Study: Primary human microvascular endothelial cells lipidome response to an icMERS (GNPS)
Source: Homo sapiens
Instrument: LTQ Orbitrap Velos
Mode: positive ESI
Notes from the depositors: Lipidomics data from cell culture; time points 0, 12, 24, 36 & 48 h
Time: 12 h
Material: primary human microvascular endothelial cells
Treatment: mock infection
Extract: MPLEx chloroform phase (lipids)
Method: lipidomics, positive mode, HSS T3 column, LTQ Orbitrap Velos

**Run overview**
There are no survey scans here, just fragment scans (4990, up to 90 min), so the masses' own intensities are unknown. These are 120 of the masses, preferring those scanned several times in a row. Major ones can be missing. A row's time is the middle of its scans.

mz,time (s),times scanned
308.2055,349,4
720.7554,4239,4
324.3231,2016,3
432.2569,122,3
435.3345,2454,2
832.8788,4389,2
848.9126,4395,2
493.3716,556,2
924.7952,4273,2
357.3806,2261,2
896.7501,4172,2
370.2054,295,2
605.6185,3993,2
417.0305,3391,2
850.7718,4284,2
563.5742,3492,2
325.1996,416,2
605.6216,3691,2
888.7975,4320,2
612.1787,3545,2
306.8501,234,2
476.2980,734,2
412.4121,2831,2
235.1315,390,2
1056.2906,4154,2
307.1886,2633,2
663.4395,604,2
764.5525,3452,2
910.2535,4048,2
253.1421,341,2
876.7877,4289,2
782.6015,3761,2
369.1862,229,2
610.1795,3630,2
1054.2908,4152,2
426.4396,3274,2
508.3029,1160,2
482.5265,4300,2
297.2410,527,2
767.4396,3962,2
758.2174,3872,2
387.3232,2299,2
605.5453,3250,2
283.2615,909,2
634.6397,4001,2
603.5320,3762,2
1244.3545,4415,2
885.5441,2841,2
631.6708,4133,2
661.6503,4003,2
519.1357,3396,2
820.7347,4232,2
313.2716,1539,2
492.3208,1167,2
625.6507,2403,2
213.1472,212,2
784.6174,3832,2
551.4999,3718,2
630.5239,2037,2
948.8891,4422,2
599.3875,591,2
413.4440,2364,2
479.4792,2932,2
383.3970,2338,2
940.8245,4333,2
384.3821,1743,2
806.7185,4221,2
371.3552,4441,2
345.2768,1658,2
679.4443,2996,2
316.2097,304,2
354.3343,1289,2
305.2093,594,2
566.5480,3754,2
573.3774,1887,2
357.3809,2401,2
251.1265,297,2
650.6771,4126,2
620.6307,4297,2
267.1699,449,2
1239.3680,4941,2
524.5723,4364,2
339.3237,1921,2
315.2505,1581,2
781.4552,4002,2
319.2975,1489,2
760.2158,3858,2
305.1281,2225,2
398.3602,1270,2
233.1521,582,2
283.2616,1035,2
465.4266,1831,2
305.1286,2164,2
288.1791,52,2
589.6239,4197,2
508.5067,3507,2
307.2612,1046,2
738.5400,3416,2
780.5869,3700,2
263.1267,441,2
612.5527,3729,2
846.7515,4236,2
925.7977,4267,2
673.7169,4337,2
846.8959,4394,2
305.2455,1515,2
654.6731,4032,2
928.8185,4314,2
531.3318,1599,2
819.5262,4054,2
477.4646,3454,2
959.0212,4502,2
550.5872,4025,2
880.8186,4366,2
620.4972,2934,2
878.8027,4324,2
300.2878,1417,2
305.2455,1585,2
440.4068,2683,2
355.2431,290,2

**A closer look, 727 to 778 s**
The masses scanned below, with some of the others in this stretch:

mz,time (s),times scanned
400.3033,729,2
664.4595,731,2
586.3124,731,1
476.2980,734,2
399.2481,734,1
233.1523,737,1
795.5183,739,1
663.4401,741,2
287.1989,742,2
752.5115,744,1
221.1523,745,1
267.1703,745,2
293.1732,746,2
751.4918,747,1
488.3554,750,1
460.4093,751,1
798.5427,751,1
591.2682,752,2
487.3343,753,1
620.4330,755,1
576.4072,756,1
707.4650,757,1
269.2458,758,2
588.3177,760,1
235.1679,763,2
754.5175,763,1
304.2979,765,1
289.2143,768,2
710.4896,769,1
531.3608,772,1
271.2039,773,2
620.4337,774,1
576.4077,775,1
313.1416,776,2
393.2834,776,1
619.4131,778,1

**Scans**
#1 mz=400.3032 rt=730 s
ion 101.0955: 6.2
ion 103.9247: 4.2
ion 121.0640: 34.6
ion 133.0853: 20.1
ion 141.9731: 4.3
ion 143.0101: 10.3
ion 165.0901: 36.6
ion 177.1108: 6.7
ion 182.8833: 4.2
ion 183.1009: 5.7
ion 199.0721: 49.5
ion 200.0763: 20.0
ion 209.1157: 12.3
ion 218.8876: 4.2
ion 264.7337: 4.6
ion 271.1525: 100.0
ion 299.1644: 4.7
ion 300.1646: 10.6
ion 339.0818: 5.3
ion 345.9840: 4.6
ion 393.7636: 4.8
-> Tentatively Triton X-45(n=4), CC(C)(C)CC(C)(C)c1ccc(OCCOCCOCCOCCO)cc1 (C22H38O5, [M+NH4]+). Confidence 0.70.
Peak assignments:
  m/z 271.1525 C14H23O5+ (loss of C8H19N)
  m/z 209.1157 C12H17O3+
  m/z 183.1009 C10H15O3+
  m/z 165.0901 C10H13O2+
  m/z 121.0640 C8H9O+
  m/z 101.0955 C6H13O+
Candidates for C22H38O5 [M+NH4]+, with the chance of each:
  0.70 Triton X-45(n=4), CC(C)(C)CC(C)(C)c1ccc(OCCOCCOCCOCCO)cc1
  0.30 none of these

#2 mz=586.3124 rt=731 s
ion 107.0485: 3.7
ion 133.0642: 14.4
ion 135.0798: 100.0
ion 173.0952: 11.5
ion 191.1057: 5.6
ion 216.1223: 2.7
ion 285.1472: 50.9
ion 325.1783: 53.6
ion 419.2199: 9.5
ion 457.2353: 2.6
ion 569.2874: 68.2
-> The ion is C36H44NO6+. Confidence 0.98.
Peak assignments:
  m/z 569.2874 C36H41O6+ (loss of NH3)
  m/z 419.2199 C27H31O4+ (loss of C9H13NO2)
  m/z 325.1783 C21H25O3+
  m/z 285.1472 C18H21O3+
  m/z 191.1057 C12H15O2+
  m/z 173.0952 C12H13O+
  m/z 135.0798 C9H11O+
  m/z 133.0642 C9H9O+

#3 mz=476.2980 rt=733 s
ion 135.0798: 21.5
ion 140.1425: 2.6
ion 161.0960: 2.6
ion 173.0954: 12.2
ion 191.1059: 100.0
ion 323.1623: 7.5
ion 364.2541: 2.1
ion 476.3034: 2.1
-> [M+NH4]+ of C27H38O6, probably CCCCOCCOCC(O)COc1ccc(C(C)(C)c2ccc(OCC3CO3)cc2)cc1. Confidence 0.78.
Peak assignments:
  m/z 476.3034 C27H42NO6+ precursor
  m/z 191.1059 C12H15O2+ (*C(C)(C)c1ccc(OCC2CO2)cc1)
  m/z 173.0954 C12H13O+
  m/z 135.0798 C9H11O+
Candidates for C27H38O6 [M+NH4]+, with the chance of each:
  0.78 CCCCOCCOCC(O)COc1ccc(C(C)(C)c2ccc(OCC3CO3)cc2)cc1
  0.22 none of these

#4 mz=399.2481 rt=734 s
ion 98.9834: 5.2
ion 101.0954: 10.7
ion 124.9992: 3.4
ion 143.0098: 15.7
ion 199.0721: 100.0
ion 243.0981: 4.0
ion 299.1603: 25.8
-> C18H39O7P, seen as [M+H]+. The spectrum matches Tri(butoxyethyl)phosphate, CCCCOCCOP(=O)(OCCOCCCC)OCCOCCCC (MSI level 2).
Peak assignments:
  m/z 299.1603 C12H28O6P+ (*OP(=O)(OCCOCCCC)OCCOCCCC)
  m/z 243.0981 C8H20O6P+ (loss of C10H20O)
  m/z 199.0721 C6H16O5P+
  m/z 143.0098 C2H8O5P+
  m/z 124.9992 C2H6O4P+
  m/z 101.0954 C6H13O+ (*CCOCCCC)
  m/z 98.9834 H4O4P+

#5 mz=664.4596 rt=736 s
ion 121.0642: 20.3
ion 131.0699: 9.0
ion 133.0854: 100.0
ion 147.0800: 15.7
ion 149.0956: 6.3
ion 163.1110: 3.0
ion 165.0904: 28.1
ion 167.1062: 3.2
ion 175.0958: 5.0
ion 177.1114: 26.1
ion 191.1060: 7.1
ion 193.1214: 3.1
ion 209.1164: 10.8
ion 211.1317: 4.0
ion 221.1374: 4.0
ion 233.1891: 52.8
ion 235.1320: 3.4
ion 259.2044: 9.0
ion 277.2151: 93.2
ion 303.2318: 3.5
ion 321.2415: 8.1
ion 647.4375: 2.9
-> C34H66NO11+; most likely C34H62O11 as [M+NH4]+. No structure assigned. Confidence 0.97. Likely class: Benzene and substituted derivatives.
Peak assignments:
  m/z 321.2415 C20H33O3+
  m/z 277.2151 C18H29O2+
  m/z 259.2044 C18H27O+
  m/z 233.1891 C16H25O+
  m/z 221.1374 C10H21O5+
  m/z 211.1317 C12H19O3+
  m/z 209.1164 C12H17O3+
  m/z 191.1060 C12H15O2+
  m/z 177.1114 C8H17O4+
  m/z 175.0958 C8H15O4+
  m/z 165.0904 C10H13O2+
  m/z 149.0956 C10H13O+
  m/z 147.0800 C10H11O+
  m/z 133.0854 C6H13O3+
  m/z 131.0699 C6H11O3+
  m/z 121.0642 C8H9O+
Candidates for C34H62O11 [M+NH4]+, with the chance of each:
  0.47 Oxtoxynol-10, CC(C)(C)CC(C)(C)c1ccc(OCCOCCOCCOCCOCCOCCOCCOCCOCCOCCO)cc1
  0.09 CCCCCCCCc1ccc(OCCOCCOCCOCCOCCOCCOCCOCCOCCOCCO)cc1
  0.03 CCCCCC(C)(C)c1ccc(OCCOCCOCCOCCOCCOCCOCCOCCOCCOCCO)cc1
  0.41 none of these

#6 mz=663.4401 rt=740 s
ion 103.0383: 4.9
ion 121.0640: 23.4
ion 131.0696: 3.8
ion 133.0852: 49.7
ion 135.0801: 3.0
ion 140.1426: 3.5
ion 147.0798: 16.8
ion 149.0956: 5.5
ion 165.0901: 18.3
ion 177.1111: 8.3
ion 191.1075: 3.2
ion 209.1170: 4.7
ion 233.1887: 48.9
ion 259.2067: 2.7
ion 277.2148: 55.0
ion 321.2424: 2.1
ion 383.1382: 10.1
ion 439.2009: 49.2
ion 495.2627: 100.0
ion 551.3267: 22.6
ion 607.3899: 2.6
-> Low-mass fragments fit 149.0956 C10H13O+, 133.0852 C6H13O3+, 121.0640 C8H9O+. No formula scored well. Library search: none.

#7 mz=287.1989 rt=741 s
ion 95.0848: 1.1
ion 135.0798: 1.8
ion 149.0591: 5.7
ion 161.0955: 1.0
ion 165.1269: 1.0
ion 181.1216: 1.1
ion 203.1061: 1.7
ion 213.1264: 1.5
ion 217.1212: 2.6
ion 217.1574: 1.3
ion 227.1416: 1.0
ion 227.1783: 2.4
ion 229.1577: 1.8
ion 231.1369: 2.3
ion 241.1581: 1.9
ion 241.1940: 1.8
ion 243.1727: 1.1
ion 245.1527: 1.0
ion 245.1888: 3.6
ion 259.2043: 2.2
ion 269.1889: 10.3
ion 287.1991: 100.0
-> The ion is C19H27O2+. Confidence 1.00.
Peak assignments:
  m/z 287.1991 C19H27O2+ precursor
  m/z 269.1889 C19H25O+ (loss of H2O)
  m/z 259.2043 C18H27O+ (loss of CO)
  m/z 245.1888 C17H25O+ (loss of C2H2O)
  m/z 245.1527 C16H21O2+ (loss of C3H6)
  m/z 243.1727 C17H23O+ (loss of C2H4O)
  m/z 241.1940 C18H25+ (loss of CH2O2)
  m/z 241.1581 C17H21O+ (loss of C2H6O)
  m/z 231.1369 C15H19O2+ (loss of C4H8)
  m/z 229.1577 C16H21O+ (loss of C3H6O)
  m/z 227.1783 C17H23+ (loss of C2H4O2)
  m/z 227.1416 C16H19O+ (loss of C3H8O)
  m/z 217.1574 C15H21O+ (loss of C4H6O)
  m/z 217.1212 C14H17O2+ (loss of C5H10)
  m/z 213.1264 C15H17O+ (loss of C4H10O)
  m/z 203.1061 C13H15O2+ (loss of C6H12)
  m/z 181.1216 C11H17O2+ (loss of C8H10)
  m/z 165.1269 C11H17O+ (loss of C8H10O)
  m/z 161.0955 C11H13O+ (loss of C8H14O)
  m/z 149.0591 C9H9O2+ (loss of C10H18)
  m/z 135.0798 C9H11O+ (loss of C10H16O)
  m/z 95.0848 C7H11+ (loss of C12H16O2)

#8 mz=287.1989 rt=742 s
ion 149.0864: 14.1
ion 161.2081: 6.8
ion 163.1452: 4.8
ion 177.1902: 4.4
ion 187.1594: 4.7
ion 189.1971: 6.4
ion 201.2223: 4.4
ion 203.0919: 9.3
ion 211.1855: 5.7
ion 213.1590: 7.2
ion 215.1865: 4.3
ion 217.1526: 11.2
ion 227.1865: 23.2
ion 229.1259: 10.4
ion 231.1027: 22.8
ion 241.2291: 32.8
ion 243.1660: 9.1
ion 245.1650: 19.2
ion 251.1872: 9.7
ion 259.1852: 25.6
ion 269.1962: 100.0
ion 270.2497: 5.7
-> The ion is C19H27O2+. This scan alone may not settle the call. Much of the strong signal is not assigned to this ion.

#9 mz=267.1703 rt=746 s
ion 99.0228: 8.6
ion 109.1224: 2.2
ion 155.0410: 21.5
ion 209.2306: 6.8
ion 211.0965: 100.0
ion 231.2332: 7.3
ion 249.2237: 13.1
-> The ion is C12H28O4P+. This scan alone may not settle the call. Much of the strong signal is not assigned to this ion.

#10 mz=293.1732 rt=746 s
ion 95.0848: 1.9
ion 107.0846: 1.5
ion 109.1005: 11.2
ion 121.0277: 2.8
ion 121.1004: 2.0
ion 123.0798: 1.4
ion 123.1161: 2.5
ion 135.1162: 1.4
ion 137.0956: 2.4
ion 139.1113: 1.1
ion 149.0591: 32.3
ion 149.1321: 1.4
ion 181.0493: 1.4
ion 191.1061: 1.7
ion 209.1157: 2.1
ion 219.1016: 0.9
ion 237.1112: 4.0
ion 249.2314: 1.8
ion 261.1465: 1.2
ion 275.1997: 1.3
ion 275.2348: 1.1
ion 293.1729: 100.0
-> The ion is C17H25O4+. Confidence 1.00.
Peak assignments:
  m/z 293.1729 C17H25O4+ precursor
  m/z 237.1112 C13H17O4+ (loss of C4H8)
  m/z 209.1157 C12H17O3+ (loss of C5H8O)
  m/z 191.1061 C12H15O2+ (loss of C5H10O2)
  m/z 181.0493 C9H9O4+ (loss of C8H16)
  m/z 149.1321 C11H17+ (loss of C6H8O4)
  m/z 149.0591 C9H9O2+ (loss of C8H16O2)
  m/z 137.0956 C9H13O+ (loss of C8H12O3)
  m/z 135.1162 C10H15+ (loss of C7H10O4)
  m/z 123.1161 C9H15+ (loss of C8H10O4)
  m/z 123.0798 C8H11O+ (loss of C9H14O3)
  m/z 121.1004 C9H13+ (loss of C8H12O4)
  m/z 121.0277 C7H5O2+ (loss of C10H20O2)
  m/z 109.1005 C8H13+ (loss of C9H12O4)
  m/z 107.0846 C8H11+ (loss of C9H14O4)
  m/z 95.0848 C7H11+ (loss of C10H14O4)

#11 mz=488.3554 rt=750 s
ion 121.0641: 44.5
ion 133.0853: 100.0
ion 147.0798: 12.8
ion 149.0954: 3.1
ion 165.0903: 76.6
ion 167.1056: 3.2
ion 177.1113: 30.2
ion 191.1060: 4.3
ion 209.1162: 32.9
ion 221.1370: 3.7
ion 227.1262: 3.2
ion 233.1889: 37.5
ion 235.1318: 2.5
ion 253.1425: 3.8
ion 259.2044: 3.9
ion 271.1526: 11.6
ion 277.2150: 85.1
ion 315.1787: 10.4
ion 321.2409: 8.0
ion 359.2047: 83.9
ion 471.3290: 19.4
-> [M+NH4]+ of C26H46O7, probably CC(C)(C)CC(C)(C)c1ccc(OCCOCCOCCOCCOCCOCCO)cc1. Confidence 0.73.
Peak assignments:
  m/z 471.3290 C26H47O7+ (loss of NH3)
  m/z 359.2047 C18H31O7+ (*c1ccc(OCCOCCOCCOCCOCCOCCO)cc1)
  m/z 315.1787 C16H27O6+ (loss of C10H23NO)
  m/z 271.1526 C14H23O5+
  m/z 233.1889 C16H25O+ (*CCOc1ccc(C(C)(C)CC(C)(C)C)cc1)
  m/z 209.1162 C12H17O3+
  m/z 191.1060 C12H15O2+
  m/z 165.0903 C10H13O2+
  m/z 147.0798 C10H11O+
  m/z 121.0641 C8H9O+
Candidates for C26H46O7 [M+NH4]+, with the chance of each:
  0.73 CC(C)(C)CC(C)(C)c1ccc(OCCOCCOCCOCCOCCOCCO)cc1
  0.27 none of these

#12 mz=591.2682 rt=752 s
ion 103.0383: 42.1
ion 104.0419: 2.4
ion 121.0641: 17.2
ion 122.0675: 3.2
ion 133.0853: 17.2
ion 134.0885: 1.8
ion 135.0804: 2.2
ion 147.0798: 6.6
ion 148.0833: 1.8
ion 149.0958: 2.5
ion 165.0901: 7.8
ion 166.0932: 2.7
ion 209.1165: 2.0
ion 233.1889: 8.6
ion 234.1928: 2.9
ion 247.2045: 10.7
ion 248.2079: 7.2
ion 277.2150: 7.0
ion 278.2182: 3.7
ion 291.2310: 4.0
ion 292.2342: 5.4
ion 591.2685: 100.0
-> C36H40NaO6+; most likely C36H40O6 as [M+Na]+. No structure assigned. Another ion of the same compound would help confirm this. Confidence 0.74.
Peak assignments:
  m/z 591.2685 C36H40NaO6+ precursor
  m/z 291.2310 C19H31O2+
  m/z 277.2150 C18H29O2+
  m/z 247.2045 C17H27O+
  m/z 233.1889 C16H25O+
  m/z 209.1165 C12H17O3+
  m/z 165.0901 C10H13O2+
  m/z 149.0958 C10H13O+
  m/z 147.0798 C10H11O+
  m/z 135.0804 C9H11O+
  m/z 121.0641 C8H9O+
  m/z 103.0383 C4H7O3+

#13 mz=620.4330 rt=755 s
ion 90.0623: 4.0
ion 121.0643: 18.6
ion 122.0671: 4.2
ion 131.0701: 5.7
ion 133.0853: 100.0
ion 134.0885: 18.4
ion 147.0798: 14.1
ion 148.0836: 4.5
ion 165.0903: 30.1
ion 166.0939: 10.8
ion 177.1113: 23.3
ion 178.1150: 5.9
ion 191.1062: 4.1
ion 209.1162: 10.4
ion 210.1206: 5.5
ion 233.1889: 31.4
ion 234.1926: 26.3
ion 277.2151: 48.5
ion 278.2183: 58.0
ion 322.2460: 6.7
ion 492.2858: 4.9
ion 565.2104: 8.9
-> Tentatively CCCCCCCCc1ccc(OCCOCCOCCOCCOCCOCCOCCOCCOCCO)cc1 or a related isomer (C32H58O10, [M+NH4]+). Confidence 0.52.
Peak assignments:
  m/z 277.2151 C18H29O2+
  m/z 233.1889 C16H25O+
  m/z 209.1162 C12H17O3+
  m/z 191.1062 C12H15O2+
  m/z 177.1113 C8H17O4+
  m/z 165.0903 C10H13O2+
  m/z 147.0798 C10H11O+
  m/z 133.0853 C6H13O3+
  m/z 131.0701 C6H11O3+
  m/z 121.0643 C8H9O+

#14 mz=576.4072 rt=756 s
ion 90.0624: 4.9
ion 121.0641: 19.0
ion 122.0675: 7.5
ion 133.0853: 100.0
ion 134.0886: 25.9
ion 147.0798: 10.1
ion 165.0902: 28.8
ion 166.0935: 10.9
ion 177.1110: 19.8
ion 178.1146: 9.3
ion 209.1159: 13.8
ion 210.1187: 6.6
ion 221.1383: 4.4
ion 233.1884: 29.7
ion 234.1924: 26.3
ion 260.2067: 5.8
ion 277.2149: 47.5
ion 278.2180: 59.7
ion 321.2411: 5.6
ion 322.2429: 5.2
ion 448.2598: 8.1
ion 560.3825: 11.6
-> Tentatively Anapoe-X-114, CC(C)(C)CC(C)(C)c1ccc(OCCOCCOCCOCCOCCOCCOCCOCCO)cc1 or a related isomer (C30H54O9, [M+NH4]+). Confidence 0.52.
Peak assignments:
  m/z 277.2149 C18H29O2+
  m/z 233.1884 C16H25O+
  m/z 209.1159 C12H17O3+
  m/z 177.1110 C8H17O4+
  m/z 165.0902 C10H13O2+
  m/z 147.0798 C10H11O+
  m/z 133.0853 C6H13O3+
  m/z 121.0641 C8H9O+
Candidates for C30H54O9 [M+NH4]+, with the chance of each:
  0.47 Anapoe-X-114, CC(C)(C)CC(C)(C)c1ccc(OCCOCCOCCOCCOCCOCCOCCOCCO)cc1
  0.08 CCCCCCCCc1ccc(OCCOCCOCCOCCOCCOCCOCCOCCO)cc1
  0.45 none of these

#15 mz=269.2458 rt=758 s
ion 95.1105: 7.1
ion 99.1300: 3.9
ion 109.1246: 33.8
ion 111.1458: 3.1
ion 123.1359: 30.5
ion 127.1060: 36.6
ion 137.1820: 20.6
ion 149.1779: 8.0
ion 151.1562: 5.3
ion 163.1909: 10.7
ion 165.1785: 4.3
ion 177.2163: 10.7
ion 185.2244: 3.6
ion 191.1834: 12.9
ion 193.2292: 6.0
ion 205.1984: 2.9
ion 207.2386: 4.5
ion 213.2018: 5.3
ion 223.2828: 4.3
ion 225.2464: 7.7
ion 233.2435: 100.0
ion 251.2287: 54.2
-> Best ion formula, uncertain: C17H33O2+. This scan alone may not settle the call. Much of the strong signal is not assigned to this ion.

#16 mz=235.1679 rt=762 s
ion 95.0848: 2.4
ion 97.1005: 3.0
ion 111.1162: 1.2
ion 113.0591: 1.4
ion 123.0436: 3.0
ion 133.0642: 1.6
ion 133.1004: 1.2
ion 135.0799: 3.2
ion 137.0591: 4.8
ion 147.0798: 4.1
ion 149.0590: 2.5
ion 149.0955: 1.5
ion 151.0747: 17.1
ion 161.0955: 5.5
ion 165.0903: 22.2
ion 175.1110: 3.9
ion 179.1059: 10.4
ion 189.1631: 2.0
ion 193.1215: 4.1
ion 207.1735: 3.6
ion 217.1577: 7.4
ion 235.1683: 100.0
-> C15H23O2+; most likely C15H22O2 as [M+H]+. No structure assigned. Confidence 0.96.
Peak assignments:
  m/z 235.1683 C15H23O2+ precursor
  m/z 217.1577 C15H21O+ (loss of H2O)
  m/z 207.1735 C14H23O+ (loss of CO)
  m/z 193.1215 C12H17O2+ (loss of C3H6)
  m/z 189.1631 C14H21+ (loss of CH2O2)
  m/z 179.1059 C11H15O2+ (loss of C4H8)
  m/z 175.1110 C12H15O+ (loss of C3H8O)
  m/z 165.0903 C10H13O2+ (loss of C5H10)
  m/z 161.0955 C11H13O+ (loss of C4H10O)
  m/z 151.0747 C9H11O2+ (loss of C6H12)
  m/z 149.0955 C10H13O+ (loss of C5H10O)
  m/z 149.0590 C9H9O2+ (loss of C6H14)
  m/z 147.0798 C10H11O+ (loss of C5H12O)
  m/z 137.0591 C8H9O2+ (loss of C7H14)
  m/z 135.0799 C9H11O+ (loss of C6H12O)
  m/z 133.1004 C10H13+ (loss of C5H10O2)
  m/z 133.0642 C9H9O+ (loss of C6H14O)
  m/z 123.0436 C7H7O2+ (loss of C8H16)
  m/z 113.0591 C6H9O2+ (loss of C9H14)
  m/z 111.1162 C8H15+ (loss of C7H8O2)
  m/z 97.1005 C7H13+ (loss of C8H10O2)
  m/z 95.0848 C7H11+ (loss of C8H12O2)

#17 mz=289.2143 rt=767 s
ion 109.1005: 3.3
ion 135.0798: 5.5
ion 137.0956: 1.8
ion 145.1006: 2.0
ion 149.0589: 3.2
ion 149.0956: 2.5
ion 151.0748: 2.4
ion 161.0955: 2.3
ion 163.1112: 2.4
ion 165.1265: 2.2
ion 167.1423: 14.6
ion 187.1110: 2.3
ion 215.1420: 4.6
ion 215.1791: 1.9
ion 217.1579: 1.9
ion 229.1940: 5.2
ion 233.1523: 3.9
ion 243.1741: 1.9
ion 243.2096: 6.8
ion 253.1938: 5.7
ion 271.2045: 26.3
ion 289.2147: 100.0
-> The ion is C19H29O2+. Confidence 1.00.
Peak assignments:
  m/z 289.2147 C19H29O2+ precursor
  m/z 271.2045 C19H27O+ (loss of H2O)
  m/z 253.1938 C19H25+ (loss of 2 H2O)
  m/z 243.2096 C18H27+ (loss of CH2O2)
  m/z 243.1741 C17H23O+ (loss of C2H6O)
  m/z 233.1523 C15H21O2+ (loss of C4H8)
  m/z 229.1940 C17H25+ (loss of C2H4O2)
  m/z 217.1579 C15H21O+ (loss of C4H8O)
  m/z 215.1791 C16H23+ (loss of C3H6O2)
  m/z 215.1420 C15H19O+ (loss of C4H10O)
  m/z 187.1110 C13H15O+ (loss of C6H14O)
  m/z 167.1423 C11H19O+ (loss of C8H10O)
  m/z 165.1265 C11H17O+ (loss of C8H12O)
  m/z 163.1112 C11H15O+ (loss of C8H14O)
  m/z 161.0955 C11H13O+ (loss of C8H16O)
  m/z 151.0748 C9H11O2+ (loss of C10H18)
  m/z 149.0956 C10H13O+ (loss of C9H16O)
  m/z 149.0589 C9H9O2+ (loss of C10H20)
  m/z 145.1006 C11H13+ (loss of C8H16O2)
  m/z 137.0956 C9H13O+ (loss of C10H16O)
  m/z 135.0798 C9H11O+ (loss of C10H18O)
  m/z 109.1005 C8H13+ (loss of C11H16O2)

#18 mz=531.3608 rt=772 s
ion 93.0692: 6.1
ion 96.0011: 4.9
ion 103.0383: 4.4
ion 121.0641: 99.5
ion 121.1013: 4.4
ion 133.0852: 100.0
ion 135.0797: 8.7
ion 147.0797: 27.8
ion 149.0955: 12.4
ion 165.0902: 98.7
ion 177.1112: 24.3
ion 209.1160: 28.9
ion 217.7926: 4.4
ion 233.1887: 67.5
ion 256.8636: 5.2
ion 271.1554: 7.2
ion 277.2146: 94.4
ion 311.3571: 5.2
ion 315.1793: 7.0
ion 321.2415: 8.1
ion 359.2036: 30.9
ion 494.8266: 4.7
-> Best ion formula, uncertain: C27H51N2O8+. Confidence 0.58.
Peak assignments:
  m/z 359.2036 C18H31O7+ (loss of C9H20N2O)
  m/z 321.2415 C20H33O3+
  m/z 315.1793 C16H27O6+
  m/z 277.2146 C18H29O2+
  m/z 233.1887 C16H25O+
  m/z 209.1160 C12H17O3+
  m/z 165.0902 C10H13O2+
  m/z 149.0955 C10H13O+
  m/z 147.0797 C10H11O+
  m/z 135.0797 C9H11O+
  m/z 121.1013 C9H13+
  m/z 121.0641 C8H9O+
  m/z 103.0383 C4H7O3+
  m/z 93.0692 C7H9+
Candidates for C27H47NO8 [M+NH4]+, with the chance of each:
  0.20 CC(C)(C)CC(C)(C)c1ccc(OCCOCCOCCOCCOCCOCCOC(N)=O)cc1 (in silico)
  0.80 none of these

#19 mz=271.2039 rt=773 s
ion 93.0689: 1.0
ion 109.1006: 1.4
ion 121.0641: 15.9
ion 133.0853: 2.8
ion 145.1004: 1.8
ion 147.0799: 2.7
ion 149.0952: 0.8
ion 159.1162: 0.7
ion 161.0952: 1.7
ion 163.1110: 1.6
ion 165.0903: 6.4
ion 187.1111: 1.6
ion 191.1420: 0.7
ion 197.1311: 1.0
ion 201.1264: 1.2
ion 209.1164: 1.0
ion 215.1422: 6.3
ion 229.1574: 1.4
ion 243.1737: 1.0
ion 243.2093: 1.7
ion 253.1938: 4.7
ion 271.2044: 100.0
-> The ion is C19H27O+. Confidence 1.00.
Peak assignments:
  m/z 271.2044 C19H27O+ precursor
  m/z 253.1938 C19H25+ (loss of H2O)
  m/z 243.2093 C18H27+ (loss of CO)
  m/z 243.1737 C17H23O+ (loss of C2H4)
  m/z 229.1574 C16H21O+ (loss of C3H6)
  m/z 215.1422 C15H19O+ (loss of C4H8)
  m/z 201.1264 C14H17O+ (loss of C5H10)
  m/z 197.1311 C15H17+ (loss of C4H10O)
  m/z 191.1420 C13H19O+ (loss of C6H8)
  m/z 187.1111 C13H15O+ (loss of C6H12)
  m/z 163.1110 C11H15O+ (loss of C8H12)
  m/z 161.0952 C11H13O+ (loss of C8H14)
  m/z 159.1162 C12H15+ (loss of C7H12O)
  m/z 149.0952 C10H13O+ (loss of C9H14)
  m/z 147.0799 C10H11O+ (loss of C9H16)
  m/z 145.1004 C11H13+ (loss of C8H14O)
  m/z 121.0641 C8H9O+ (loss of C11H18)
  m/z 109.1006 C8H13+ (loss of C11H14O)
  m/z 93.0689 C7H9+ (loss of C12H18O)

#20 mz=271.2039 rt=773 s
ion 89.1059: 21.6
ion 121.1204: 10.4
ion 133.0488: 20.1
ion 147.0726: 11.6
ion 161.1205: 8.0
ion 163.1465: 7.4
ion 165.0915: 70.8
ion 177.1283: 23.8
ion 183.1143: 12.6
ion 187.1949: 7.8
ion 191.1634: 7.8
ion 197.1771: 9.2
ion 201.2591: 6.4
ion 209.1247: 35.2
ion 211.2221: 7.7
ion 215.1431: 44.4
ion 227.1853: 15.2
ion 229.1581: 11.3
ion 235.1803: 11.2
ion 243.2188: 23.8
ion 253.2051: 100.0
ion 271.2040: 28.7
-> The ion is C19H27O+. This scan alone may not settle the call. Much of the strong signal is not assigned to this ion.

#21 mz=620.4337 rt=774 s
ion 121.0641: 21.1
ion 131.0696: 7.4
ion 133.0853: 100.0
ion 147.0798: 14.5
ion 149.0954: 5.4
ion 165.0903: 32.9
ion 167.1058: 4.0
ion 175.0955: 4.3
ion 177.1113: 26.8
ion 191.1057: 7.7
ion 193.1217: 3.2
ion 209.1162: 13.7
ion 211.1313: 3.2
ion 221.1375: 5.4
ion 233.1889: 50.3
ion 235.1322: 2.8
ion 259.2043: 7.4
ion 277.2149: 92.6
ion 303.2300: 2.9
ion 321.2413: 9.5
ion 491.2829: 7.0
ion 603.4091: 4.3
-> C32H62NO10+; most likely C32H58O10 as [M+NH4]+. No structure assigned. Confidence 1.00. Likely class: Benzene and substituted derivatives.
Peak assignments:
  m/z 603.4091 C32H59O10+ (loss of NH3)
  m/z 491.2829 C24H43O10+ (loss of C8H19N)
  m/z 321.2413 C20H33O3+
  m/z 277.2149 C18H29O2+
  m/z 259.2043 C18H27O+
  m/z 233.1889 C16H25O+
  m/z 221.1375 C10H21O5+
  m/z 209.1162 C12H17O3+
  m/z 191.1057 C12H15O2+
  m/z 177.1113 C8H17O4+
  m/z 175.0955 C8H15O4+
  m/z 165.0903 C10H13O2+
  m/z 149.0954 C10H13O+
  m/z 147.0798 C10H11O+
  m/z 133.0853 C6H13O3+
  m/z 131.0696 C6H11O3+
  m/z 121.0641 C8H9O+
Candidates for C32H58O10 [M+NH4]+, with the chance of each:
  0.44 Igepal CA, CC(C)(C)CC(C)(C)c1ccc(OCCOCCOCCOCCOCCOCCOCCOCCOCCO)cc1
  0.14 CCCCCCCCc1ccc(OCCOCCOCCOCCOCCOCCOCCOCCOCCO)cc1
  0.42 none of these

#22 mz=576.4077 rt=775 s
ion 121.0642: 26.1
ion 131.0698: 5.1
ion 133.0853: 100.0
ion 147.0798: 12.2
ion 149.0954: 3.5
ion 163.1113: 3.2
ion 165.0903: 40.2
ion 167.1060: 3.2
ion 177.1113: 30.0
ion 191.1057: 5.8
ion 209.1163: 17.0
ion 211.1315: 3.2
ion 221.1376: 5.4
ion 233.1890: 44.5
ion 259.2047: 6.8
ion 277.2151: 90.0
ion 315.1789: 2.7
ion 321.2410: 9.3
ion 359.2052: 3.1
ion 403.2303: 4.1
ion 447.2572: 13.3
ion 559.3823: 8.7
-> Tentatively Anapoe-X-114, CC(C)(C)CC(C)(C)c1ccc(OCCOCCOCCOCCOCCOCCOCCOCCO)cc1 (C30H54O9, [M+NH4]+). Confidence 0.61.
Peak assignments:
  m/z 559.3823 C30H55O9+ (loss of NH3)
  m/z 447.2572 C22H39O9+ (loss of C8H19N)
  m/z 403.2303 C20H35O8+ (loss of C10H23NO)
  m/z 277.2151 C18H29O2+
  m/z 259.2047 C18H27O+
  m/z 233.1890 C16H25O+
  m/z 221.1376 C10H21O5+
  m/z 209.1163 C12H17O3+
  m/z 191.1057 C12H15O2+
  m/z 177.1113 C8H17O4+
  m/z 165.0903 C10H13O2+
  m/z 147.0798 C10H11O+
  m/z 133.0853 C6H13O3+
  m/z 131.0698 C6H11O3+
  m/z 121.0642 C8H9O+
Candidates for C30H54O9 [M+NH4]+, with the chance of each:
  0.61 Anapoe-X-114, CC(C)(C)CC(C)(C)c1ccc(OCCOCCOCCOCCOCCOCCOCCOCCO)cc1
  0.39 none of these

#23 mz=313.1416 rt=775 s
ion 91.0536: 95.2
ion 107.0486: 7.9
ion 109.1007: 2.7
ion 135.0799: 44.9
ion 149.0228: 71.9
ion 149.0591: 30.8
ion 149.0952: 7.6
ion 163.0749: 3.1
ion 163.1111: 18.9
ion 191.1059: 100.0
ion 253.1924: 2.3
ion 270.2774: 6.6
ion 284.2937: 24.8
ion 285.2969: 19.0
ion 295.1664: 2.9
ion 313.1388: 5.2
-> C19H21O4+; most likely C19H20O4 as [M+H]+. No structure assigned. Confidence 0.92.
Peak assignments:
  m/z 313.1388 C19H21O4+ precursor
  m/z 191.1059 C12H15O2+ (loss of C7H6O2)
  m/z 163.1111 C11H15O+ (loss of C8H6O3)
  m/z 149.0952 C10H13O+ (loss of C9H8O3)
  m/z 149.0591 C9H9O2+ (loss of C10H12O2)
  m/z 149.0228 C8H5O3+ (loss of C11H16O)
  m/z 135.0799 C9H11O+ (loss of C10H10O3)
  m/z 107.0486 C7H7O+
  m/z 91.0536 C7H7+

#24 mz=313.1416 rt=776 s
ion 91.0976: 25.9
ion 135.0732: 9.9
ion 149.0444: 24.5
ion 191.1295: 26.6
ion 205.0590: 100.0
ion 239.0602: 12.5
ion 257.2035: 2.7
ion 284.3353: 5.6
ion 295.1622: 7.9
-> The ion is C19H21O4+. This scan alone may not settle the call. Much of the strong signal is not assigned to this ion.

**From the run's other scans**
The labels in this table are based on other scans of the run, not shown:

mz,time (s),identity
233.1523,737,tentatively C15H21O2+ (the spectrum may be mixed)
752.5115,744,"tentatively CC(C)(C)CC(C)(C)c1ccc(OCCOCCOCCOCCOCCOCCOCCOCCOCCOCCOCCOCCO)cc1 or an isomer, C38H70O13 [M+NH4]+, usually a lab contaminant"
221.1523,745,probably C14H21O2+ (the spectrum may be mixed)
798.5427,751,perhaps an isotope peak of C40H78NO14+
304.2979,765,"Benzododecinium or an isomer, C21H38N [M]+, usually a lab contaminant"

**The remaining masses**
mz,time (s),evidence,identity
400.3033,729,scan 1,"tentatively Triton X-45(n=4), C22H38O5 [M+NH4]+, usually a lab contaminant"
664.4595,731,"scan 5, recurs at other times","probably C34H62O11 [M+NH4]+ (perhaps background, or a peak's tail)"
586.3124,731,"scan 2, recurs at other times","C36H44NO6+ (perhaps background, or a peak's tail)"
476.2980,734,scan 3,"likely CCCCOCCOCC(O)COc1ccc(C(C)(C)c2ccc(OCC3CO3)cc2)cc1, C27H38O6 [M+NH4]+, usually a lab contaminant"
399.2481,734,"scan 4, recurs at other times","putatively Tri(butoxyethyl)phosphate, C18H39O7P [M+H]+, usually a lab contaminant (perhaps background, or a peak's tail)"
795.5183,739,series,"likely an ethoxylated polymer, in a series 44.026 Da apart in neutral mass"
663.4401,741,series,"likely an ethoxylated polymer, in a series 44.026 Da apart in neutral mass"
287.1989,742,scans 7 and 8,C19H27O2+
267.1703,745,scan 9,probably C12H28O4P+ (the spectrum may be mixed)
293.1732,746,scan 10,C17H25O4+
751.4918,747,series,"likely an ethoxylated polymer, in a series 44.026 Da apart in neutral mass"
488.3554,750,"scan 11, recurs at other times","likely CC(C)(C)CC(C)(C)c1ccc(OCCOCCOCCOCCOCCOCCO)cc1, C26H46O7 [M+NH4]+, usually a lab contaminant (perhaps background, or a peak's tail)"
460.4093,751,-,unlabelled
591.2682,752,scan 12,probably C36H40O6 [M+Na]+
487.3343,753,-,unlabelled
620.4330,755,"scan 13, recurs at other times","tentatively CCCCCCCCc1ccc(OCCOCCOCCOCCOCCOCCOCCOCCOCCO)cc1 or an isomer, C32H58O10 [M+NH4]+, usually a lab contaminant (perhaps background, or a peak's tail)"
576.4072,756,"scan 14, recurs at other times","tentatively Anapoe-X-114 or an isomer, C30H54O9 [M+NH4]+, usually a lab contaminant (perhaps background, or a peak's tail)"
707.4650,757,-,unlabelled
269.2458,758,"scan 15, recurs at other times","tentatively C17H33O2+ (the spectrum may be mixed) (perhaps background, or a peak's tail)"
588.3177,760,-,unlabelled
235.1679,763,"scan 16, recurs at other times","probably C15H22O2 [M+H]+ (perhaps background, or a peak's tail)"
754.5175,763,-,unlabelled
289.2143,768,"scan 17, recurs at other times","C19H29O2+ (perhaps background, or a peak's tail)"
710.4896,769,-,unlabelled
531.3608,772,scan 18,tentatively C27H51N2O8+
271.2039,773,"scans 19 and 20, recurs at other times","C19H27O+ (perhaps background, or a peak's tail)"
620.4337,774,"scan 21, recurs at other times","probably C32H58O10 [M+NH4]+ (perhaps background, or a peak's tail)"
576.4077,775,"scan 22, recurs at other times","tentatively Anapoe-X-114, C30H54O9 [M+NH4]+, usually a lab contaminant (perhaps background, or a peak's tail)"
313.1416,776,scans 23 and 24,probably C19H20O4 [M+H]+
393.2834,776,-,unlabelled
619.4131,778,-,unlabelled